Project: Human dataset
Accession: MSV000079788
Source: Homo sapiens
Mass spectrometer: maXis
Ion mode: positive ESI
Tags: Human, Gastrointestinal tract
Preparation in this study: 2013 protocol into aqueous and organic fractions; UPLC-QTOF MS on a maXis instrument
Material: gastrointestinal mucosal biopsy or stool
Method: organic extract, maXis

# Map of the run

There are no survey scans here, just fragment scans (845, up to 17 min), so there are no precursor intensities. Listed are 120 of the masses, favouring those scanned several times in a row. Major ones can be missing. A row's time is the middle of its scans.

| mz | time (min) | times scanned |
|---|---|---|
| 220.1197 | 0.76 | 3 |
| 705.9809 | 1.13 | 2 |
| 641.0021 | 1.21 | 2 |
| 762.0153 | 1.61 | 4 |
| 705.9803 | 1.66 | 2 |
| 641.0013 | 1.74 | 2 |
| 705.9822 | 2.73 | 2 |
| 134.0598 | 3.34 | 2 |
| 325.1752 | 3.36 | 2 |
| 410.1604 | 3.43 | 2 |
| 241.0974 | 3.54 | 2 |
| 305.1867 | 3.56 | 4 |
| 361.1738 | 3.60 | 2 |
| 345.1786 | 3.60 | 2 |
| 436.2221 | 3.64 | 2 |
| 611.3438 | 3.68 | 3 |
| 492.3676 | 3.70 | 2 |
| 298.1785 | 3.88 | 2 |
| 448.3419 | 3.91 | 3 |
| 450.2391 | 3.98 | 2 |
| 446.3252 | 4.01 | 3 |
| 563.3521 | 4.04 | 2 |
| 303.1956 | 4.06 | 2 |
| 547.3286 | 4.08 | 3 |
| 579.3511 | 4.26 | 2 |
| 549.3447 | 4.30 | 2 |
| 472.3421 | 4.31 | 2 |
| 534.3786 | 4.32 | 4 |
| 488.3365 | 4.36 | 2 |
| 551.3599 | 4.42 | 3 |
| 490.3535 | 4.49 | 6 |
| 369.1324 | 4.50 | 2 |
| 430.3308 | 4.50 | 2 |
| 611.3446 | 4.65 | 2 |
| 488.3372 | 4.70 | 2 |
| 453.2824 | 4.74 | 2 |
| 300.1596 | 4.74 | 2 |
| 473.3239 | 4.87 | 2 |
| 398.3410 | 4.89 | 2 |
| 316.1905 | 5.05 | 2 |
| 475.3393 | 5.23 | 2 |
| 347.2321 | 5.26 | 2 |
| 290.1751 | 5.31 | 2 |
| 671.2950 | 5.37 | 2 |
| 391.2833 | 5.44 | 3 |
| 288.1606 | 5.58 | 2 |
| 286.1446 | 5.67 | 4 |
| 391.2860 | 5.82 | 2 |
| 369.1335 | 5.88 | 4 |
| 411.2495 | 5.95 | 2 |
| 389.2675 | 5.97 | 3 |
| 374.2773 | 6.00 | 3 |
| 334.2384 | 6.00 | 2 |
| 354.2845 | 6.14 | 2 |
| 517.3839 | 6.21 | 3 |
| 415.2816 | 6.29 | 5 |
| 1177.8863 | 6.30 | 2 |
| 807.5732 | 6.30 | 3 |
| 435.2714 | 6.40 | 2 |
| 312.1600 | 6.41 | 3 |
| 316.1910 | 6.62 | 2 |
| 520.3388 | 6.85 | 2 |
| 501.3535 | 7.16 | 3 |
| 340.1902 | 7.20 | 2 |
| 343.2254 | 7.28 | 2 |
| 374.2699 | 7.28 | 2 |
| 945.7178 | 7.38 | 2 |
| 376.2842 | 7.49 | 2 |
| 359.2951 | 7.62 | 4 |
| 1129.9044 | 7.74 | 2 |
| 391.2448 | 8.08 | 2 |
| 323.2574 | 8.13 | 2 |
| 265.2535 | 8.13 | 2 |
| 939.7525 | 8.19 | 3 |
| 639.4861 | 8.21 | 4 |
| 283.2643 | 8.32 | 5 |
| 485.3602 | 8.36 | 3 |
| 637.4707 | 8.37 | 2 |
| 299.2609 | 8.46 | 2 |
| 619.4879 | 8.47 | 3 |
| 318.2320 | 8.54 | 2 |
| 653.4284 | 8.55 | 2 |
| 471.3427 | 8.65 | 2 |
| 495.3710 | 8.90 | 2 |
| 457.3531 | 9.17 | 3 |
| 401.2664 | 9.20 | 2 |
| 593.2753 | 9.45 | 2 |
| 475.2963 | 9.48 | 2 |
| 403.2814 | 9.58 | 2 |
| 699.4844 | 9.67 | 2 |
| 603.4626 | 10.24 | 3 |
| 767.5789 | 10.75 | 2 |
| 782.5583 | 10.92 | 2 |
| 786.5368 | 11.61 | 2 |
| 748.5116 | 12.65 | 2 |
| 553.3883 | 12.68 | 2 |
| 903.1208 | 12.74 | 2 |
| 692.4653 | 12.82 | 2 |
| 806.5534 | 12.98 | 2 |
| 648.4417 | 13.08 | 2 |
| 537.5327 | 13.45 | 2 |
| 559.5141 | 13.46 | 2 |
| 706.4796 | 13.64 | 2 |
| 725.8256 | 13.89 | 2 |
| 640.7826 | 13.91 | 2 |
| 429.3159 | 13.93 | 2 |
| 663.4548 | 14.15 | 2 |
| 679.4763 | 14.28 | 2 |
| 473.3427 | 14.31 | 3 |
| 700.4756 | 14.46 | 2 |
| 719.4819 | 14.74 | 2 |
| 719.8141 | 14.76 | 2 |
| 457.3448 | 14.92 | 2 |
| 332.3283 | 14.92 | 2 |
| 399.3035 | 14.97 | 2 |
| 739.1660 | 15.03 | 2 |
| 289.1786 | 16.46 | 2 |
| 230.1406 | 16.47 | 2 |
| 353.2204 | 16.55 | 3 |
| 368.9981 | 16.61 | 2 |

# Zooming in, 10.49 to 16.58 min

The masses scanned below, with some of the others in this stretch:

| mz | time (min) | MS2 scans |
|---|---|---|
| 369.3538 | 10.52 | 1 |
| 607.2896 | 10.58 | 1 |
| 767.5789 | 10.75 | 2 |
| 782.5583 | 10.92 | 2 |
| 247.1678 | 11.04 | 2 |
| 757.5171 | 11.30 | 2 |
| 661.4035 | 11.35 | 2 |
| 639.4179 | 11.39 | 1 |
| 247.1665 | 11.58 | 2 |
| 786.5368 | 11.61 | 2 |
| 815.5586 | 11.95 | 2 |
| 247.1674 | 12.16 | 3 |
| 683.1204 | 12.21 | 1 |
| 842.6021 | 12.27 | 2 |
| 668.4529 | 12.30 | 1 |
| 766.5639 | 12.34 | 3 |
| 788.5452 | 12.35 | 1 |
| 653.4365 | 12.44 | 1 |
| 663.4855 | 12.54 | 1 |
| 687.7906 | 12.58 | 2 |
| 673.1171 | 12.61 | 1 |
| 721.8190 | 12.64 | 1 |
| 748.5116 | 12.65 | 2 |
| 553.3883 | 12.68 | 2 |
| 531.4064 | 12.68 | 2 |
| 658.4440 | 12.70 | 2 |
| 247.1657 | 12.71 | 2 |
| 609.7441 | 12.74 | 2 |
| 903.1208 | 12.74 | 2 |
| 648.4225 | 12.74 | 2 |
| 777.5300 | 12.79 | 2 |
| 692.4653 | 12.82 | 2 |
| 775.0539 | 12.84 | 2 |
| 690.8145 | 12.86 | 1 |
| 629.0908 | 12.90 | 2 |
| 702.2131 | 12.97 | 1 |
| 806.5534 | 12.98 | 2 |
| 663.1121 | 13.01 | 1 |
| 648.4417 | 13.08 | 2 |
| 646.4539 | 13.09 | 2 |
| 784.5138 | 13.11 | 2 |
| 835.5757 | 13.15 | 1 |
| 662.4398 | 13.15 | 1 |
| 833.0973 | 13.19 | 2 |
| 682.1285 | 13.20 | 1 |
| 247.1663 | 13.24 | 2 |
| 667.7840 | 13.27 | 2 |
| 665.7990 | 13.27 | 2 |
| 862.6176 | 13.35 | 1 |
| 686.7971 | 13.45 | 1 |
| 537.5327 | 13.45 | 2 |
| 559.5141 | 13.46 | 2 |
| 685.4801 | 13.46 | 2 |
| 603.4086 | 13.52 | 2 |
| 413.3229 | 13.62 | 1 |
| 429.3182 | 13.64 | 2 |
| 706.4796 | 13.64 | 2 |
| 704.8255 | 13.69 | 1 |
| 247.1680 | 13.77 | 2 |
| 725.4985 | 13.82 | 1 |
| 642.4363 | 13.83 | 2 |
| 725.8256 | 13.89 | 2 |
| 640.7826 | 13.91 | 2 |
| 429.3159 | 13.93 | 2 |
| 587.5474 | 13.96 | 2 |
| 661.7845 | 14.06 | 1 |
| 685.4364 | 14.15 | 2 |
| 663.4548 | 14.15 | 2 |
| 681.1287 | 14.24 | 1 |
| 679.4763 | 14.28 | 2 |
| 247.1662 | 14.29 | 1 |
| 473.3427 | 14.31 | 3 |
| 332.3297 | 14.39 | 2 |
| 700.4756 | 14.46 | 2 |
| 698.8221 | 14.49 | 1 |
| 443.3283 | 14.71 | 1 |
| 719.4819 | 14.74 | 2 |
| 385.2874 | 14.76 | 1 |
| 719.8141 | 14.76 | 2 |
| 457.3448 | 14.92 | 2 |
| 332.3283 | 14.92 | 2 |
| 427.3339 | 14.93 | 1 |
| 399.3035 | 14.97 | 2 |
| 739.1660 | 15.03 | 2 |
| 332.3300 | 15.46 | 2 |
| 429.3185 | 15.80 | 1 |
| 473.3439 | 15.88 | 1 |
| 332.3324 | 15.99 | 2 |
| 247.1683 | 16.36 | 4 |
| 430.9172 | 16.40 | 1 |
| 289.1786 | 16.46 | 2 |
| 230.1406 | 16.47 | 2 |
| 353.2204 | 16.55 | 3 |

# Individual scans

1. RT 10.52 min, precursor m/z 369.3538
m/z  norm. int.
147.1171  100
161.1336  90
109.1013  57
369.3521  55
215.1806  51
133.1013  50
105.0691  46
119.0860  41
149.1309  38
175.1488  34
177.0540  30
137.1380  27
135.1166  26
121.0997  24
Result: Ion formula probably C27H45+.
Peak assignments: 105.0691: C8H9+ | 109.1013: C8H13+ | 119.0860: C9H11+ | 121.0997: C9H13+ | 133.1013: C10H13+ | 135.1166: C10H15+ | 147.1171: C11H15+ | 149.1309: C11H17+ | 161.1336: C12H17+ | 175.1488: C13H19+ (C14H26 lost) | 215.1806: C16H23+ (C11H22 lost) | 369.3521: C27H45+ precursor

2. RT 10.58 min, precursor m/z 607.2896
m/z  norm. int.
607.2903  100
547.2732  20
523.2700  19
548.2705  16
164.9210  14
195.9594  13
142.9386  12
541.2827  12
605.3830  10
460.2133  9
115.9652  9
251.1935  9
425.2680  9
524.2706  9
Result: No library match. Formula: undetermined. Losses from the precursor: C2H4O2 to 547.2732.

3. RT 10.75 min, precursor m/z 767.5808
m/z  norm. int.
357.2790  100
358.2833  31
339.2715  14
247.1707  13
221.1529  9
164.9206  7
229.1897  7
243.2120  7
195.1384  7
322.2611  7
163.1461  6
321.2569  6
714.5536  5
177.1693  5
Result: [M+H]+ of C48H78O7; a weak lead is CC(CCC(=O)OC1CCC2(C)C(CCC3C2CC(O)C2(C)C(C(C)CCC(=O)O)CCC32)C1)C1CCC2C3CCC4CC(O)CCC4(C)C3CC(O)C12C or something close to it. Class: Steroids and steroid derivatives.
Chance of each structure for C48H78O7 [M+H]+: CC(CCC(=O)OC1CCC2(C)C(CCC3C2CC(O)C2(C)C(C(C)CCC(=O)O)CCC32)C1)C1CCC2C3CCC4CC(O)CCC4(C)C3CC(O)C12C 0.08 | CC(CCC(=O)OC1CCC2(C)C(C1)CC(O)C1C2CCC2(C)C(C(C)CCC(=O)O)CCC12)C1CCC2C3C(O)CC4CC(O)CCC4(C)C3CCC12C 0.06 | none of these 0.86
Peak assignments: 195.1384: C12H19O2+ | 221.1529: C14H21O2+ | 243.2120: C18H27+ | 247.1707: C16H23O2+ | 321.2569: C24H33+ | 357.2790: C24H37O2+

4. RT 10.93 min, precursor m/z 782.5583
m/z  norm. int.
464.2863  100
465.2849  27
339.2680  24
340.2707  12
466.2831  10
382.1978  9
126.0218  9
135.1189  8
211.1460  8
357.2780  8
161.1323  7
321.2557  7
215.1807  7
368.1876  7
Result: Ion formula probably C42H82NNaO8P+. This scan alone may not settle the call.
Peak assignments: 161.1323: C12H17+ | 215.1807: C16H23+

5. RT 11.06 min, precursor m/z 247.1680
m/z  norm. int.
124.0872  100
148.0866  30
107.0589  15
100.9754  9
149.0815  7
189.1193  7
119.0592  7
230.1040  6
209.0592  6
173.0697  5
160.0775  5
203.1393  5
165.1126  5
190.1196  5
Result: Ion formula probably C12H19N6+.
Peak assignments: 107.0589: C6H7N2+ (C6H12N4 lost) | 119.0592: C7H7N2+ (C5H12N4 lost) | 124.0872: C6H10N3+ (C6H9N3 lost) | 148.0866: C8H10N3+ (C4H9N3 lost) | 149.0815: C7H9N4+ (C5H10N2 lost) | 165.1126: C8H13N4+ (C4H6N2 lost)

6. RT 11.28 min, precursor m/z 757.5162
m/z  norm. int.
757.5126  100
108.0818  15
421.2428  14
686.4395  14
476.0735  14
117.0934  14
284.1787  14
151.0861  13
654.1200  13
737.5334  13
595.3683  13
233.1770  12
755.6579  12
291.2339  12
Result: Ion formula probably C43H75NaO7P+. Another ion of the same compound would help confirm this.

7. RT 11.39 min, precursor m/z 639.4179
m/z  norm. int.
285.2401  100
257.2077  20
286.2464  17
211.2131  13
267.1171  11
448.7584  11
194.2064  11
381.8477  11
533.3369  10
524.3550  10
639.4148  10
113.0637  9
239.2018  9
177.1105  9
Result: Ion formula probably C32H64O10P+.
Peak assignments: 177.1105: C8H17O4+ | 239.2018: C15H27O2+ | 285.2401: C17H33O3+ | 639.4148: C32H64O10P+ precursor

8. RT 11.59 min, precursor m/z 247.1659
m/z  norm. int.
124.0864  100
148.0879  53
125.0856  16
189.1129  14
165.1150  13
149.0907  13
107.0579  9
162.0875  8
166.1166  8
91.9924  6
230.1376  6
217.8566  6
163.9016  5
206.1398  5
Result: Possibly a dimer of the ion at 124.0864. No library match. Formula: undetermined.

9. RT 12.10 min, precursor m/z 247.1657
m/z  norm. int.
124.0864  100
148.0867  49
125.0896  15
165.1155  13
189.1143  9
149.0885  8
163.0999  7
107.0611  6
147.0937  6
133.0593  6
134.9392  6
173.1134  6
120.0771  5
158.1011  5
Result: Ion formula probably C12H19N6+. This scan alone may not settle the call.
Peak assignments: 107.0611: C6H7N2+ (C6H12N4 lost) | 124.0864: C6H10N3+ (C6H9N3 lost) | 148.0867: C8H10N3+ (C4H9N3 lost) | 189.1143: C10H13N4+ (C2H6N2 lost)

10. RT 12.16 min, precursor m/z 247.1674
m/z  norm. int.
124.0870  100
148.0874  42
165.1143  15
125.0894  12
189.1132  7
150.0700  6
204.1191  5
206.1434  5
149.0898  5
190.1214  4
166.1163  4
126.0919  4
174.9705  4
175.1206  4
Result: Ion formula probably C12H19N6+.
Peak assignments: 124.0870: C6H10N3+ (C6H9N3 lost) | 148.0874: C8H10N3+ (C4H9N3 lost) | 165.1143: C8H13N4+ (C4H6N2 lost) | 189.1132: C10H13N4+ (C2H6N2 lost)

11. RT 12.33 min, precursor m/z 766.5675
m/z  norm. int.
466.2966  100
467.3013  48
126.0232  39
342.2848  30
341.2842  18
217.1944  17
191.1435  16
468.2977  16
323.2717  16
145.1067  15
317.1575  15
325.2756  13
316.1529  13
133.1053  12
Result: Ion formula probably C44H81NO7P+. This scan alone may not settle the call.
Peak assignments: 191.1435: C13H19O+ | 217.1944: C16H25+ | 341.2842: C24H37O+ | 466.2966: C22H45NO7P+

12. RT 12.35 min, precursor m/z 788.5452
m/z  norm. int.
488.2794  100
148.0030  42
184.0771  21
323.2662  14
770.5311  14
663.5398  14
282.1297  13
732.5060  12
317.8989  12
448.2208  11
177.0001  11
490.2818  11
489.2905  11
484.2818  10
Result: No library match. Formula: undetermined. Losses from the precursor: H2O to 770.5311.

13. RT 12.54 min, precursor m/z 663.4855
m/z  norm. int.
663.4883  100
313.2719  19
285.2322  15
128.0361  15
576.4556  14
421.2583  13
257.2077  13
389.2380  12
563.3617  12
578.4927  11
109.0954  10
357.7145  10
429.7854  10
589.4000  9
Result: C36H68N2NaO7+; most likely C36H68N2O7 as [M+Na]+. No structure assigned. Another ion of the same compound would help confirm this.
Peak assignments: 313.2719: C19H37O3+ | 421.2583: C22H38NaO6+ | 563.3617: C29H52N2NaO7+ (C7H16 lost) | 663.4883: C36H68N2NaO7+ precursor

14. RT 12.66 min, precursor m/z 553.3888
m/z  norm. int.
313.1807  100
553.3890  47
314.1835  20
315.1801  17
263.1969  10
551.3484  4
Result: Ion formula probably C30H58NaO5S+.
Chance of each structure for C30H58O5S [M+Na]+: Didodecyl 3,3'-sulphinylbispropionate, CCCCCCCCCCCCOC(=O)CC[S+]([O-])CCC(=O)OCCCCCCCCCCCC 0.26 | none of these 0.74
Peak assignments: 263.1969: C15H28NaO2+ | 553.3890: C30H58NaO5S+ precursor

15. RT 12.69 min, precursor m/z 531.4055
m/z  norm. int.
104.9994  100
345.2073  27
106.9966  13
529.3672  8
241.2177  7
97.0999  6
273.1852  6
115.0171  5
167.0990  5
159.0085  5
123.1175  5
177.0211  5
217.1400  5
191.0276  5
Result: Likely CCCCCCCCCCCCOC(=O)CCSCCC(=O)OCCCCCCC(O)CCCCC or a close isomer (C30H58O5S, [M+H]+).
Peak assignments: 97.0999: C7H13+ | 104.9994: C3H5O2S+ | 106.9966: C2H3O5+ | 123.1175: C9H15+ | 177.0211: C6H9O4S+ | 241.2177: C15H29O2+ | 345.2073: C18H33O4S+ (C12H26O lost)

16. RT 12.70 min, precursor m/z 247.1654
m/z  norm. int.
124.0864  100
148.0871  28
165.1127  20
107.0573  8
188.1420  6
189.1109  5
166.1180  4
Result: Ion formula probably C12H19N6+.
Peak assignments: 124.0864: C6H10N3+ (C6H9N3 lost) | 148.0871: C8H10N3+ (C4H9N3 lost) | 165.1127: C8H13N4+ (C4H6N2 lost)

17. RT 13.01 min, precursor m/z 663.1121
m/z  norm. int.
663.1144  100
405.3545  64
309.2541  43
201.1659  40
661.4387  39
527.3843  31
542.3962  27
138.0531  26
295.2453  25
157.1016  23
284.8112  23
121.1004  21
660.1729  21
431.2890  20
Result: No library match. Formula: undetermined. By mass alone: 157.1016 C12H13+.

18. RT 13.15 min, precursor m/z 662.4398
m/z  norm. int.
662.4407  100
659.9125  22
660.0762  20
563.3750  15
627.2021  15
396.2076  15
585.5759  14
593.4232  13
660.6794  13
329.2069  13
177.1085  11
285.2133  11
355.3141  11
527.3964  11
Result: Ion formula probably C36H65KNO7+. Another ion of the same compound would help confirm this.

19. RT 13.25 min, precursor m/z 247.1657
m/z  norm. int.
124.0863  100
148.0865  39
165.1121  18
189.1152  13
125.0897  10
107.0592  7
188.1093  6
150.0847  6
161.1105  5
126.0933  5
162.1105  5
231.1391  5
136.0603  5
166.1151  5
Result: Ion formula probably C12H19N6+.
Peak assignments: 107.0592: C6H7N2+ (C6H12N4 lost) | 124.0863: C6H10N3+ (C6H9N3 lost) | 136.0603: C5H6N5+ (C7H13N lost) | 148.0865: C8H10N3+ (C4H9N3 lost) | 165.1121: C8H13N4+ (C4H6N2 lost)

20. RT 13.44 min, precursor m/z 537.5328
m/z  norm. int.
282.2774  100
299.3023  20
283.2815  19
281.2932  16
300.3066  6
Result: C34H69N2O2+; most likely C34H68N2O2 as [M+H]+. No structure assigned.
Chance of each structure for C34H68N2O2 [M+H]+: N-[2-(hexadecanoylamino)ethyl]hexadecanamide, CCCCCCCCCCCCCCCC(=O)NCCNC(=O)CCCCCCCCCCCCCCC 0.38 | none of these 0.62
Peak assignments: 281.2932: C18H37N2+ | 282.2774: C18H36NO+ | 299.3023: C18H39N2O+

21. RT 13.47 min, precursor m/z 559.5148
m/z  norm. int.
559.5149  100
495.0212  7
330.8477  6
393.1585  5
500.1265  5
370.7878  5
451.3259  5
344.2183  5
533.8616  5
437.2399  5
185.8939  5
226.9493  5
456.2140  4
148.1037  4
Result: Elutes with scan 20, and the two masses fit one molecule, C34H68N2O2, as [M+H]+ there and [M+Na]+ here. The ion is then C34H68N2NaO2+.

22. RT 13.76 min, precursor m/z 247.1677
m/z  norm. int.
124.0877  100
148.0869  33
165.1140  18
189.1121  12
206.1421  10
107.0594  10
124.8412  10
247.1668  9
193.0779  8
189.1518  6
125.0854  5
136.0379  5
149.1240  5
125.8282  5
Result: Ion formula probably C12H19N6+.
Peak assignments: 107.0594: C6H7N2+ (C6H12N4 lost) | 124.0877: C6H10N3+ (C6H9N3 lost) | 148.0869: C8H10N3+ (C4H9N3 lost) | 165.1140: C8H13N4+ (C4H6N2 lost) | 189.1121: C10H13N4+ (C2H6N2 lost) | 247.1668: C12H19N6+ precursor

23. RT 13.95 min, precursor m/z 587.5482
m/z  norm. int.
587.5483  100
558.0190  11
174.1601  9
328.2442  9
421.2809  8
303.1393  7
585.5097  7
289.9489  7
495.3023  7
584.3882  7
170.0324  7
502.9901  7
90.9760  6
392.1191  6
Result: Ion formula probably C36H72N2NaO2+. Another ion of the same compound would help confirm this.

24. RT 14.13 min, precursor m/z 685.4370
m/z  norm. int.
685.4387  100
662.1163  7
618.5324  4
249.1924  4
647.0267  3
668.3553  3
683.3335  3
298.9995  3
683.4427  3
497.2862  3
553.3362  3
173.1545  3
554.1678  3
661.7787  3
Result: Ion formula probably C42H63NaO4P+. Another ion of the same compound would help confirm this.

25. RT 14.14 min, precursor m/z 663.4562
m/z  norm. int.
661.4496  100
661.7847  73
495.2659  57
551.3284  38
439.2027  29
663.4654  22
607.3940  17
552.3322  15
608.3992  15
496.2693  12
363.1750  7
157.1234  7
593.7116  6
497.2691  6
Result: Ion formula probably C42H64O4P+.

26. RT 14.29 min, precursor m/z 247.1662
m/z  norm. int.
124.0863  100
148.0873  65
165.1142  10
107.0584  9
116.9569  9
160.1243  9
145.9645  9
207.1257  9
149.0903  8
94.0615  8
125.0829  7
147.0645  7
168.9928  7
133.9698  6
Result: Composition C12H19N6+; not identified further.
Peak assignments: 124.0863: C6H10N3+ (C6H9N3 lost) | 125.0829: C5H9N4+ (C7H10N2 lost) | 148.0873: C8H10N3+ (C4H9N3 lost) | 165.1142: C8H13N4+ (C4H6N2 lost)

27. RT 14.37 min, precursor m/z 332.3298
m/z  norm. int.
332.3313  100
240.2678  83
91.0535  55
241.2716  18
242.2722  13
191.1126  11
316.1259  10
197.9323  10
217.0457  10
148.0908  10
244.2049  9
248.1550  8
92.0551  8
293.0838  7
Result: Likely Benzyl-dimethyl-tetradecylammonium, CCCCCCCCCCCCCC[N+](C)(C)Cc1ccccc1 or a close isomer (C23H42N, [M]+). This scan alone may not settle the call.
Peak assignments: 91.0535: C7H7+ | 240.2678: C16H34N+ (C7H8 lost) | 332.3313: C23H42N+ precursor

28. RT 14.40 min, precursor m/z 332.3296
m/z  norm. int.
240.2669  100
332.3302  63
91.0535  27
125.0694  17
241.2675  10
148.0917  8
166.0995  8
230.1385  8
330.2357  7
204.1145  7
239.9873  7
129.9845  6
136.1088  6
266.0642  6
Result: Likely Benzyl-dimethyl-tetradecylammonium, CCCCCCCCCCCCCC[N+](C)(C)Cc1ccccc1 or a close isomer (C23H42N, [M]+). This scan alone may not settle the call.
Peak assignments: 91.0535: C7H7+ | 240.2669: C16H34N+ (C7H8 lost) | 332.3302: C23H42N+ precursor

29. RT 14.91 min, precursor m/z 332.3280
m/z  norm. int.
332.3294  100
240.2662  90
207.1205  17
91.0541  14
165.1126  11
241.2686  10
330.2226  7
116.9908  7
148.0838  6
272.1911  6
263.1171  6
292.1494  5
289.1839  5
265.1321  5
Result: [M]+ of C23H42N; a weak lead is Benzyl-dimethyl-tetradecylammonium, CCCCCCCCCCCCCC[N+](C)(C)Cc1ccccc1 or something close to it.
Chance of each structure for C23H42N [M]+: Benzyl-dimethyl-tetradecylammonium, CCCCCCCCCCCCCC[N+](C)(C)Cc1ccccc1 0.34 | none of these 0.66
Peak assignments: 91.0541: C7H7+ | 240.2662: C16H34N+ (C7H8 lost) | 332.3294: C23H42N+ precursor

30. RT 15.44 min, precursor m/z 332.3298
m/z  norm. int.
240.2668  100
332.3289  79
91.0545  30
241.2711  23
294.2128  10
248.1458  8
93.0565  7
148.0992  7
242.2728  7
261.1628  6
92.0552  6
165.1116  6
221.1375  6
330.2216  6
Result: Likely Benzyl-dimethyl-tetradecylammonium, CCCCCCCCCCCCCC[N+](C)(C)Cc1ccccc1 or a close isomer (C23H42N, [M]+). Class: Benzene and substituted derivatives. This scan alone may not settle the call.
Chance of each structure: Benzyl-dimethyl-tetradecylammonium, CCCCCCCCCCCCCC[N+](C)(C)Cc1ccccc1 as [M]+ 0.27 | N-benzylhexadecan-1-amine, CCCCCCCCCCCCCCCCNCc1ccccc1 as [M+H]+ 0.03 | none of these 0.70
Peak assignments: 91.0545: C7H7+ | 240.2668: C16H34N+ (C7H8 lost) | 332.3289: C23H42N+ precursor

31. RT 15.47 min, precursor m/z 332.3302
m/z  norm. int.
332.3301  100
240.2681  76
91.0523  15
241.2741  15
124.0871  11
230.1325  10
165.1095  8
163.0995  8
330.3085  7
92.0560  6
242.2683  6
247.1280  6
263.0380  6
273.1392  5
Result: Benzyl-dimethyl-tetradecylammonium, CCCCCCCCCCCCCC[N+](C)(C)Cc1ccccc1 or a close isomer (C23H42N, [M]+). Class: Benzene and substituted derivatives.
Chance of each structure: Benzyl-dimethyl-tetradecylammonium, CCCCCCCCCCCCCC[N+](C)(C)Cc1ccccc1 as [M]+ 0.34 | N-benzylhexadecan-1-amine, CCCCCCCCCCCCCCCCNCc1ccccc1 as [M+H]+ 0.04 | none of these 0.62
Peak assignments: 240.2681: C16H34N+ (C7H8 lost) | 332.3301: C23H42N+ precursor

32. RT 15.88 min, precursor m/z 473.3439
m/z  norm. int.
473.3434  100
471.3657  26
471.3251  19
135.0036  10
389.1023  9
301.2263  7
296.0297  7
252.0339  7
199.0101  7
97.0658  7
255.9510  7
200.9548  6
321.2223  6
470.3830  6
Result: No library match. Formula: undetermined. By mass alone: 97.0658 C6H9O+.

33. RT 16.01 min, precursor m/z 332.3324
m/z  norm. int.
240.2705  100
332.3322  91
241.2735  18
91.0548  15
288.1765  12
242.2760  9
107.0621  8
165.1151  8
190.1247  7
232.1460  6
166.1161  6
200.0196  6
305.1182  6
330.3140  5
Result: [M]+ of C23H42N; a weak lead is Benzyl-dimethyl-tetradecylammonium, CCCCCCCCCCCCCC[N+](C)(C)Cc1ccccc1 or something close to it. This scan alone may not settle the call.
Peak assignments: 91.0548: C7H7+ | 240.2705: C16H34N+ (C7H8 lost) | 332.3322: C23H42N+ precursor

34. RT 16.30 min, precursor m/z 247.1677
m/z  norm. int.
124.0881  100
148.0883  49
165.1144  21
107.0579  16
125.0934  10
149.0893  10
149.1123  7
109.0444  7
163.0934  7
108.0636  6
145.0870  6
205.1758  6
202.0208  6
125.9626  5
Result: Ion formula probably C16H23O2+. This scan alone may not settle the call.

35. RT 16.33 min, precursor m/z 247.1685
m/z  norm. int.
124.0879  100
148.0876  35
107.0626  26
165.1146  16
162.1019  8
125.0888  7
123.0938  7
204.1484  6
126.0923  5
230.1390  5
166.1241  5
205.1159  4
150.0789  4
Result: Ion formula probably C16H23O2+.

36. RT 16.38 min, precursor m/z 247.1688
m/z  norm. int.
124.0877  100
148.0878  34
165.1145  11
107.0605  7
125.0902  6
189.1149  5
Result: Ion formula probably C12H19N6+.
Peak assignments: 107.0605: C6H7N2+ (C6H12N4 lost) | 124.0877: C6H10N3+ (C6H9N3 lost) | 148.0878: C8H10N3+ (C4H9N3 lost) | 165.1145: C8H13N4+ (C4H6N2 lost) | 189.1149: C10H13N4+ (C2H6N2 lost)

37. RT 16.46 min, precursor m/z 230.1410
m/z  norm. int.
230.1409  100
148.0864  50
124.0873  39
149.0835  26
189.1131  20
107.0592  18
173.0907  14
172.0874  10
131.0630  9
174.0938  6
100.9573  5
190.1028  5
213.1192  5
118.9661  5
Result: Composition C12H16N5+; not identified further.
Peak assignments: 107.0592: C6H7N2+ (C6H9N3 lost) | 124.0873: C6H10N3+ (C6H6N2 lost) | 148.0864: C8H10N3+ (C4H6N2 lost) | 149.0835: C7H9N4+ (C5H7N lost) | 172.0874: C10H10N3+ (C2H6N2 lost) | 189.1131: C10H13N4+ (C2H3N lost) | 230.1409: C12H16N5+ precursor

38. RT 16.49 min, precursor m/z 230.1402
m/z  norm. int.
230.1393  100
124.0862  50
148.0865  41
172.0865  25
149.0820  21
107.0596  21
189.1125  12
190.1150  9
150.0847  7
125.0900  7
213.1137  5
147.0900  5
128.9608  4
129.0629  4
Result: Composition C12H16N5+; not identified further.
Peak assignments: 107.0596: C6H7N2+ (C6H9N3 lost) | 124.0862: C6H10N3+ (C6H6N2 lost) | 147.0900: C9H11N2+ (C3H5N3 lost) | 148.0865: C8H10N3+ (C4H6N2 lost) | 149.0820: C7H9N4+ (C5H7N lost) | 172.0865: C10H10N3+ (C2H6N2 lost) | 189.1125: C10H13N4+ (C2H3N lost) | 213.1137: C12H13N4+ (NH3 lost) | 230.1393: C12H16N5+ precursor

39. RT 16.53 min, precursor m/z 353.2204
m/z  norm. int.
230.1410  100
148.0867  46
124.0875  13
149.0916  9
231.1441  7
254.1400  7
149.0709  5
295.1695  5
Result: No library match. Ranked ion formulas (unconfirmed): C17H29N4O4+ 0.18.

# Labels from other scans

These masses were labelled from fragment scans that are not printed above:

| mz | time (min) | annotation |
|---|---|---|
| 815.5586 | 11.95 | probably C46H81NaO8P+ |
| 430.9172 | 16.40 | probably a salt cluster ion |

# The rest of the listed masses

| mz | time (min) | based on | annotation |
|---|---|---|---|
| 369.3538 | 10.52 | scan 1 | tentatively C27H45+ |
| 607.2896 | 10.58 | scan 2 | not assigned |
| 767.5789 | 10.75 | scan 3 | tentatively CC(CCC(=O)OC1CCC2(C)C(CCC3C2CC(O)C2(C)C(C(C)CCC(=O)O)CCC32)C1)C1CCC2C3CCC4CC(O)CCC4(C)C3CC(O)C12C or an isomer, C48H78O7 [M+H]+ |
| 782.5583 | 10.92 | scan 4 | tentatively C42H82NNaO8P+ |
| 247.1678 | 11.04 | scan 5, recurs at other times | tentatively C12H19N6+ (perhaps background, or a peak's tail) |
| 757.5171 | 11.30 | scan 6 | tentatively C43H75NaO7P+ |
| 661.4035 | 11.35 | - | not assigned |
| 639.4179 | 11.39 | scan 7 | tentatively C32H64O10P+ |
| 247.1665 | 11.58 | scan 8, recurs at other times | not assigned (perhaps background, or a peak's tail) |
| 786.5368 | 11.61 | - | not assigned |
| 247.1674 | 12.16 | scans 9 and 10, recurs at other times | tentatively C12H19N6+ (perhaps background, or a peak's tail) |
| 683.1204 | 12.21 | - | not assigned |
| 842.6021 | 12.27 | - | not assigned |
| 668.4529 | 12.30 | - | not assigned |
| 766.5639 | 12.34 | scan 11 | tentatively C44H81NO7P+ |
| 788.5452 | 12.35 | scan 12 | not assigned |
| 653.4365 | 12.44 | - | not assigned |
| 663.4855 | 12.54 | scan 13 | probably C36H68N2O7 [M+Na]+ |
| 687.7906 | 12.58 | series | probably a PEG-type polymer or detergent, in a series with steps of C2H4O |
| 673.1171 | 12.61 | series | probably a PEG-type polymer or detergent, in a series with steps of C2H4O |
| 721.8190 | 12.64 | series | probably a PEG-type polymer or detergent, in a series with steps of C2H4O |
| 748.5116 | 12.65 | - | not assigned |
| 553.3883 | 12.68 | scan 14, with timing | probably [M+Na]+ of the molecule that gives 531.4064 (likely CCCCCCCCCCCCOC(=O)CCSCCC(=O)OCCCCCCC(O)CCCCC or an isomer), usually a lab contaminant |
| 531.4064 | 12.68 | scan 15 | likely CCCCCCCCCCCCOC(=O)CCSCCC(=O)OCCCCCCC(O)CCCCC or an isomer, C30H58O5S [M+H]+, usually a lab contaminant |
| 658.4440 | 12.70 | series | probably a PEG-type polymer or detergent, in a series with steps of C2H4O |
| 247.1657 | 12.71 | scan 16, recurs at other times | tentatively C12H19N6+ (perhaps background, or a peak's tail) |
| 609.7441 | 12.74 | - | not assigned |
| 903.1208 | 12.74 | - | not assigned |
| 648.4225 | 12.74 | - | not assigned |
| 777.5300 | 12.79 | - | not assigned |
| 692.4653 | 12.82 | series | probably a PEG-type polymer or detergent, in a series with steps of C2H4O |
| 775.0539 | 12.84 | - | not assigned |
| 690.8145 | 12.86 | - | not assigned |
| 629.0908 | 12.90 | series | probably a PEG-type polymer or detergent, in a series with steps of C2H4O |
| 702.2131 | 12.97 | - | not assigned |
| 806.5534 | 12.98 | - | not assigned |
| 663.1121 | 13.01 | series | probably a PEG-type polymer or detergent, in a series with steps of C2H4O |
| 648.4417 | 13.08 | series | probably a PEG-type polymer or detergent, in a series with steps of C2H4O |
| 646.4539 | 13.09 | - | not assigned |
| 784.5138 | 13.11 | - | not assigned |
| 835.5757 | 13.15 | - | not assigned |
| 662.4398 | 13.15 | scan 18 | tentatively C36H65KNO7+ |
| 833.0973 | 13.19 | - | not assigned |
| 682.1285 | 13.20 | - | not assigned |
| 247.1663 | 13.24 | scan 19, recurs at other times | tentatively C12H19N6+ (perhaps background, or a peak's tail) |
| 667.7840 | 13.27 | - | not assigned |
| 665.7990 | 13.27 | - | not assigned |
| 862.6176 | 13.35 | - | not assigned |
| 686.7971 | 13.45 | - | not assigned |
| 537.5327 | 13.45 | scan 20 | probably C34H68N2O2 [M+H]+ |
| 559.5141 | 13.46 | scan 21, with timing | probably [M+Na]+ of the molecule that gives 537.5327 (C34H68N2O2) |
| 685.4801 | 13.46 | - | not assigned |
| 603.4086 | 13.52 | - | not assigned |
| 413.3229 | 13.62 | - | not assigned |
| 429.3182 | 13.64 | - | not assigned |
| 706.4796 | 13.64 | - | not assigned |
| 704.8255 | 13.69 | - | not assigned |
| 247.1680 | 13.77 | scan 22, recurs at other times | tentatively C12H19N6+ (perhaps background, or a peak's tail) |
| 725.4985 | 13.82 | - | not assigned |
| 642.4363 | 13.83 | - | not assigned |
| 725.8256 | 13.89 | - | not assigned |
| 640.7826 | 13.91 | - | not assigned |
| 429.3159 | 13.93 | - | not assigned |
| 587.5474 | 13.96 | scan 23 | tentatively C36H72N2NaO2+ |
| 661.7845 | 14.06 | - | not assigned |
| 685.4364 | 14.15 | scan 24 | tentatively C42H63NaO4P+ |
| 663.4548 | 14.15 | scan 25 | tentatively C42H64O4P+ |
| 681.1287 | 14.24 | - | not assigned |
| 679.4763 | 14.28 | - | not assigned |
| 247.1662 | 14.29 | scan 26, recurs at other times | C12H19N6+ (perhaps background, or a peak's tail) |
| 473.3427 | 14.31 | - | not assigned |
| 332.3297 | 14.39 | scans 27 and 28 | likely Benzyl-dimethyl-tetradecylammonium or an isomer, C23H42N [M]+, usually a lab contaminant |
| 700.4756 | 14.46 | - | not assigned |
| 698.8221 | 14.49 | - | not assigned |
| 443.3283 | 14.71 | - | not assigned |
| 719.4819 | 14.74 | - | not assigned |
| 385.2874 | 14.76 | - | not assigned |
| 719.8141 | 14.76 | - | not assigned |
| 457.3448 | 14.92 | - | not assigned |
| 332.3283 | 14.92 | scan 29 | tentatively Benzyl-dimethyl-tetradecylammonium or an isomer, C23H42N [M]+, usually a lab contaminant |
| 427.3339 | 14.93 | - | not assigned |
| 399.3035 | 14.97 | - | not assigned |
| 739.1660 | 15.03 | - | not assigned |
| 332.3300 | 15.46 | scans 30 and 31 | likely Benzyl-dimethyl-tetradecylammonium or an isomer, C23H42N [M]+, usually a lab contaminant |
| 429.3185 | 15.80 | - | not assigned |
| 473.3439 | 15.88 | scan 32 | not assigned |
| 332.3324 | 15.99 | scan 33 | tentatively Benzyl-dimethyl-tetradecylammonium or an isomer, C23H42N [M]+, usually a lab contaminant |
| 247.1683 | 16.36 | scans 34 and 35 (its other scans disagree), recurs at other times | tentatively C16H23O2+ (perhaps background, or a peak's tail) |
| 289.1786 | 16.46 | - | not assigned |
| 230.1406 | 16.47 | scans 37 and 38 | C12H16N5+ |
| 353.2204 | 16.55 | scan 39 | not assigned |

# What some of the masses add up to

- At 12.68 min, 2 masses probably come from one molecule, likely CCCCCCCCCCCCOC(=O)CCSCCC(=O)OCCCCCCC(O)CCCCC or an isomer (C30H58O5S), usually a lab contaminant: 531.4064 [M+H]+ and 553.3883 [M+Na]+.
- At 13.45 min, 2 masses probably come from one molecule, C34H68N2O2: 537.5327 [M+H]+ and 559.5141 [M+Na]+.